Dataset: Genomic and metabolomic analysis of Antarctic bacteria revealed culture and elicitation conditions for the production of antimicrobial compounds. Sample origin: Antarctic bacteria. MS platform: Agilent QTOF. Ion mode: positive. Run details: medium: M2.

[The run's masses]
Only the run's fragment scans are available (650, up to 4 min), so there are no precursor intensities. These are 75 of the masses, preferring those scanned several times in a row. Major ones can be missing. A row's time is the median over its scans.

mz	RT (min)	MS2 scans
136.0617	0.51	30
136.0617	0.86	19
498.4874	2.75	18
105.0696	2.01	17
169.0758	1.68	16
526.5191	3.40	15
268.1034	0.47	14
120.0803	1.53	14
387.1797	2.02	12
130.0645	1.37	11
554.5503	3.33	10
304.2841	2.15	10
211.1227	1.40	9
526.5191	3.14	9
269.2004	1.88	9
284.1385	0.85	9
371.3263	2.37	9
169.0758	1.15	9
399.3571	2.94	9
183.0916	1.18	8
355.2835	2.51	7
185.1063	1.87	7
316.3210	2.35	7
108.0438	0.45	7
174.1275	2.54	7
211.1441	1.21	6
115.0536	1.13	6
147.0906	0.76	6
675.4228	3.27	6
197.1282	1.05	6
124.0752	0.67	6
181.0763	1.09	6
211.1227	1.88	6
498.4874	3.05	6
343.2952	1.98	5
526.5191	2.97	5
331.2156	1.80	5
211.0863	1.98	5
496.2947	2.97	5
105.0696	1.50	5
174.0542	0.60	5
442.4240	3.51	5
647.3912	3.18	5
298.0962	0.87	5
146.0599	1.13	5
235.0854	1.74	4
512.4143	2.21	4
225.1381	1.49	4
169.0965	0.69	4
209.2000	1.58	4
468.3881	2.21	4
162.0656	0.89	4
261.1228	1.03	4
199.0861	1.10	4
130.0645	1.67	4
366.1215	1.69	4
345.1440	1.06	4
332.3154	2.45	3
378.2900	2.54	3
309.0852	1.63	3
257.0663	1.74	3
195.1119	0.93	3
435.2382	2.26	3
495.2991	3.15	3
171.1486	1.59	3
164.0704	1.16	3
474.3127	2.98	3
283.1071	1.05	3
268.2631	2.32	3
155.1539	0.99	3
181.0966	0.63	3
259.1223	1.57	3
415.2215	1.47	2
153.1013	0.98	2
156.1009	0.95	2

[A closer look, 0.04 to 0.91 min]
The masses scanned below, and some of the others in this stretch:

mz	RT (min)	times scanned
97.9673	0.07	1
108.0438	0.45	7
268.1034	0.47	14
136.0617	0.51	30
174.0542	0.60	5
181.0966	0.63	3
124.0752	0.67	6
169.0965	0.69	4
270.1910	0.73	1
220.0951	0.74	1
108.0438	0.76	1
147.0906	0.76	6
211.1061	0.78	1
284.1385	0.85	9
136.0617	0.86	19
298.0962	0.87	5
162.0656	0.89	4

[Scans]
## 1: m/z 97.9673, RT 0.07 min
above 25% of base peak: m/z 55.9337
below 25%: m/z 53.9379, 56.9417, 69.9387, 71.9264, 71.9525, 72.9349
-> Reads as inorganic or metal-containing ion. Estimated probability 0.80.

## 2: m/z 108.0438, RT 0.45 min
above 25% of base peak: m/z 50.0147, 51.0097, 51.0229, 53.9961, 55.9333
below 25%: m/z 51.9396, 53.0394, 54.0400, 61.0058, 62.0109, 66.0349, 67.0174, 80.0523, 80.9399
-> C6H6NO+; most likely C6H5NO as [M+H]+. No structure assigned. Estimated probability 0.80.
Peak formulas, by exact mass:
51.0229: C4H3+
53.0394: C4H5+
53.9961: C2NO+
66.0349: C4H4N+
67.0174: C4H3O+
Ranked candidates for C6H5NO [M+H]+:
Pyridine-3-carbaldehyde, O=Cc1cccnc1: 0.17
none of these: 0.83

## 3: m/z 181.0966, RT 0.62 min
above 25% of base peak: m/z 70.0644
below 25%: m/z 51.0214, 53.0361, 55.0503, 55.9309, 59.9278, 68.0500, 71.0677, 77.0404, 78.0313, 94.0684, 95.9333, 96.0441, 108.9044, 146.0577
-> The ion is C9H13N2O2+. This scan alone may not settle the call. Estimated probability 0.97.
Peak formulas, by exact mass:
51.0214: C4H3+
70.0644: C4H8N+
96.0441: C5H6NO+

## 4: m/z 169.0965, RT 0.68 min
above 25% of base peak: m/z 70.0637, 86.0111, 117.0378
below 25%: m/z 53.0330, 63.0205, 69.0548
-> C8H13N2O2+; most likely C8H12N2O2 as [M+H]+. No structure assigned. Estimated probability 0.92.
Peak formulas, by exact mass:
70.0637: C4H8N+
Ranked candidates for C8H14N2O3 [M+H-H2O]+:
Alanyl-proline, CC(N)C(=O)N1CCCC1C(=O)O: 0.18
none of these: 0.82

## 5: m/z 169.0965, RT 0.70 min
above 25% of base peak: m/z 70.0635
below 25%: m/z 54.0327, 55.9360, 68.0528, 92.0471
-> C8H13N2O2+; most likely C8H12N2O2 as [M+H]+. No structure assigned. Estimated probability 0.92.
Peak formulas, by exact mass:
54.0327: C3H4N+
70.0635: C4H8N+
Ranked candidates for C8H12N2O2 [M+H]+:
(5-pyrrolidin-2-yl-1,2-oxazol-3-yl)methanol, OCc1cc(C2CCCN2)on1 (in silico): 0.10
none of these: 0.90

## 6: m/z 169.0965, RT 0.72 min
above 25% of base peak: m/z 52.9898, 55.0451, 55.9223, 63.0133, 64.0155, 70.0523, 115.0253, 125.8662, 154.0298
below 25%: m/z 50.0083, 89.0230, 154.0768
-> Tentative composition C8H13N2O2+. This scan alone may not settle the call. Much of the strong signal is not assigned to this ion.

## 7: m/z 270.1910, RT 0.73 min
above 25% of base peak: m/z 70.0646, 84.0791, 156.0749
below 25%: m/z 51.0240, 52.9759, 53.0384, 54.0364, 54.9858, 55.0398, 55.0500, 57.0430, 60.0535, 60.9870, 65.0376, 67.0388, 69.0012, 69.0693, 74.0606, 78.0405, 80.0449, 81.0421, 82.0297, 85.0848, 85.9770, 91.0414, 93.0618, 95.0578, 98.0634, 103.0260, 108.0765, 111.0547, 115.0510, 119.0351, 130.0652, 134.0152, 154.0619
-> Fragments with one fitting formula: 84.0791 C5H10N+, 82.0297 C4H4NO+, 74.0606 C3H8NO+, 70.0646 C4H8N+, 69.0693 C5H9+, 57.0430 C2H5N2+, 51.0240 C4H3+. Commonly read as 84.0791 (lysine or pipecolate immonium), 70.0646 (proline immonium), though other structures fit. Ranked ion formulas (unconfirmed): C12H24N5O2+, score 0.20. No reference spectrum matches.

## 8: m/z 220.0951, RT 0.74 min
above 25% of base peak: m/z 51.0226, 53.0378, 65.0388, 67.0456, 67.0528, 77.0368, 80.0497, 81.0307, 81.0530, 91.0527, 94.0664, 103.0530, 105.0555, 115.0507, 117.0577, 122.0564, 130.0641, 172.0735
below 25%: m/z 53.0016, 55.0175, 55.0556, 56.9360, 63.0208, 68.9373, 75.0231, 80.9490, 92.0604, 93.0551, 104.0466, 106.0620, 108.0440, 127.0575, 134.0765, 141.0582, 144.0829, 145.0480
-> Tentative composition C12H14NO3+. This scan alone may not settle the call. Estimated probability 0.84.
Peak formulas, by exact mass:
51.0226: C4H3+
53.0016: C3HO+
53.0378: C4H5+
55.0175: C3H3O+
55.0556: C4H7+
65.0388: C5H5+
67.0528: C5H7+
77.0368: C6H5+
80.0497: C5H6N+
91.0527: C7H7+
93.0551: C3H9O3+
94.0664: C6H8N+
103.0530: C8H7+
105.0555: C4H9O3+
108.0440: C6H6NO+
130.0641: C9H8N+
172.0735: C11H10NO+

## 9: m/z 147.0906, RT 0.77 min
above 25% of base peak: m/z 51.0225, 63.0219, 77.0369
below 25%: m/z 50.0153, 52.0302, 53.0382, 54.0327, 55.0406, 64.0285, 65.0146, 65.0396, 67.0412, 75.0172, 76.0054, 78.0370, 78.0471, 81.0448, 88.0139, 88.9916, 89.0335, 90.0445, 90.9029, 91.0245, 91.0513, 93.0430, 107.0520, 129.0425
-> C9H11N2+; most likely C9H10N2 as [M+H]+. No structure assigned. Estimated probability 0.78.
Peak formulas, by exact mass:
51.0225: C4H3+
53.0382: C4H5+
54.0327: C3H4N+
63.0219: C5H3+
65.0146: C3HN2+
65.0396: C5H5+
77.0369: C6H5+
81.0448: C4H5N2+
93.0430: C5H5N2+
Ranked candidates for C9H10N2 [M+H]+:
Dimethylbenzimidazole, Cc1cc2nc[nH]c2cc1C: 0.50
1,3-Dimethylpyrrolo[1,2-a]pyrazine, Cc1cn2cccc2c(C)n1: 0.06
3,4-Dimethylpyrrolo[1,2-a]pyrazine, Cc1ncc2cccn2c1C: 0.05
none of these: 0.39

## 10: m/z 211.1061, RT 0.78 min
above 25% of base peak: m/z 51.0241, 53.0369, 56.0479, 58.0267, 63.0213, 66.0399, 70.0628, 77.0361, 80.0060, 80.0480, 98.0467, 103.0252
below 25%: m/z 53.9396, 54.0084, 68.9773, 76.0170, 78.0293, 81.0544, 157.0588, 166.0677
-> Tentative composition C10H15N2O3+. This scan alone may not settle the call. Estimated probability 0.76.
Peak formulas, by exact mass:
51.0241: C4H3+
53.0369: C4H5+
56.0479: C3H6N+
63.0213: C5H3+
80.0480: C5H6N+
157.0588: C6H9N2O3+

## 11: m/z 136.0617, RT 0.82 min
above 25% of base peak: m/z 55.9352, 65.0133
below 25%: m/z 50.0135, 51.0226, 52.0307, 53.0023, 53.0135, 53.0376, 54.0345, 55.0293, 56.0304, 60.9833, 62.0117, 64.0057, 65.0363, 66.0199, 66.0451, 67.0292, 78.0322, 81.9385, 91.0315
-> The ion is C5H6N5+. Estimated probability 1.00.
Peak formulas, by exact mass:
53.0135: C2HN2+
54.0345: C3H4N+
55.0293: C2H3N2+
65.0133: C3HN2+
67.0292: C3H3N2+

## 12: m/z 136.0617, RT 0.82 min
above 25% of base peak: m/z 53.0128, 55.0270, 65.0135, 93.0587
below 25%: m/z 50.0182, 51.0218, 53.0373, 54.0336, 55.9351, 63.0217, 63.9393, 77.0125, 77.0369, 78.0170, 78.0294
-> The ion is C5H6N5+. Estimated probability 0.99.
Peak formulas, by exact mass:
53.0128: C2HN2+
54.0336: C3H4N+
65.0135: C3HN2+
77.0125: C4HN2+

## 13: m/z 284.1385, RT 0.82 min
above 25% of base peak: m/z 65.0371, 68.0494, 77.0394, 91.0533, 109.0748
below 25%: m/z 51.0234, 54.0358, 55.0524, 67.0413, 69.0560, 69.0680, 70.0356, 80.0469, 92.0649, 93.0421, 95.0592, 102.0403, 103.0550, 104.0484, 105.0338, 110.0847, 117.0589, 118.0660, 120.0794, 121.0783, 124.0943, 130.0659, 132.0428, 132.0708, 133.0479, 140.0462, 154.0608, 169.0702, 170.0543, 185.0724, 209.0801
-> C16H18N3O2+; most likely C16H17N3O2 as [M+H]+. No structure assigned. Estimated probability 0.77.
Peak formulas, by exact mass:
51.0234: C4H3+
65.0371: C5H5+
68.0494: C4H6N+
77.0394: C6H5+
91.0533: C7H7+
95.0592: C5H7N2+
103.0550: C8H7+
104.0484: C7H6N+
105.0338: C7H5O+
109.0748: C6H9N2+
118.0660: C8H8N+
120.0794: C8H10N+
132.0428: C8H6NO+
140.0462: C5H6N3O2+
154.0608: C6H8N3O2+

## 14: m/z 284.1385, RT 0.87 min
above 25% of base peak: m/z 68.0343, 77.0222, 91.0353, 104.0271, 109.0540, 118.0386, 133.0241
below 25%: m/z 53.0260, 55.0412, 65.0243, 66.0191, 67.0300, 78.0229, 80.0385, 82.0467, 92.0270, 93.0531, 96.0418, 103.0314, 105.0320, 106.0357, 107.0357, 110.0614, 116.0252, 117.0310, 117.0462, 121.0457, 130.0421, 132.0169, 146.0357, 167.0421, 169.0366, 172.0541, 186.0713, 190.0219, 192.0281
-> The ion is C16H18N3O2+. This scan alone may not settle the call. Much of the strong signal is not assigned to this ion.

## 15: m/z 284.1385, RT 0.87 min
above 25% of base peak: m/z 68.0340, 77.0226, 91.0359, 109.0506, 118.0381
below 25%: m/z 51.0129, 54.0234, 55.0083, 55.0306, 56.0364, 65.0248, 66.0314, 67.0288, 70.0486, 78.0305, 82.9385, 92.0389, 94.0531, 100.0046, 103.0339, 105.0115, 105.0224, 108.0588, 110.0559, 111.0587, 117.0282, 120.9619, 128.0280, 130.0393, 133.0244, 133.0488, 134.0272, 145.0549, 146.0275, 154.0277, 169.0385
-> The ion is C16H18N3O2+. This scan alone may not settle the call. Estimated probability 0.97.
Peak formulas, by exact mass:
67.0288: C3H3N2+
118.0381: C6H4N3+
130.0393: C7H4N3+

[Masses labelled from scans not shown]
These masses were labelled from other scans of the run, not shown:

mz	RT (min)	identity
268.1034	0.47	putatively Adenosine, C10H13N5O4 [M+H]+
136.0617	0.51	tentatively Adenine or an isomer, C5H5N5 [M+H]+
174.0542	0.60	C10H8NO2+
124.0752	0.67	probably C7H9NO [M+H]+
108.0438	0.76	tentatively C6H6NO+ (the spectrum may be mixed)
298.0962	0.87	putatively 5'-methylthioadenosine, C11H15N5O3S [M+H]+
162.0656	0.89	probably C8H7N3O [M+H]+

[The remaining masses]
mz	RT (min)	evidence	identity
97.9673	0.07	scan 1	probably an inorganic or metal-containing ion
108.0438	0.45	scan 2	probably C6H5NO [M+H]+
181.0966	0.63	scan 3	probably C9H13N2O2+
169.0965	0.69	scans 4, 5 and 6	probably C8H12N2O2 [M+H]+
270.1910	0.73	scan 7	unknown
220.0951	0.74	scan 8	tentatively C12H14NO3+
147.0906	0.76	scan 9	probably C9H10N2 [M+H]+
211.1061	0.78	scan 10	tentatively C10H15N2O3+
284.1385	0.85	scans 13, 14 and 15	probably C16H17N3O2 [M+H]+
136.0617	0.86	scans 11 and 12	C5H6N5+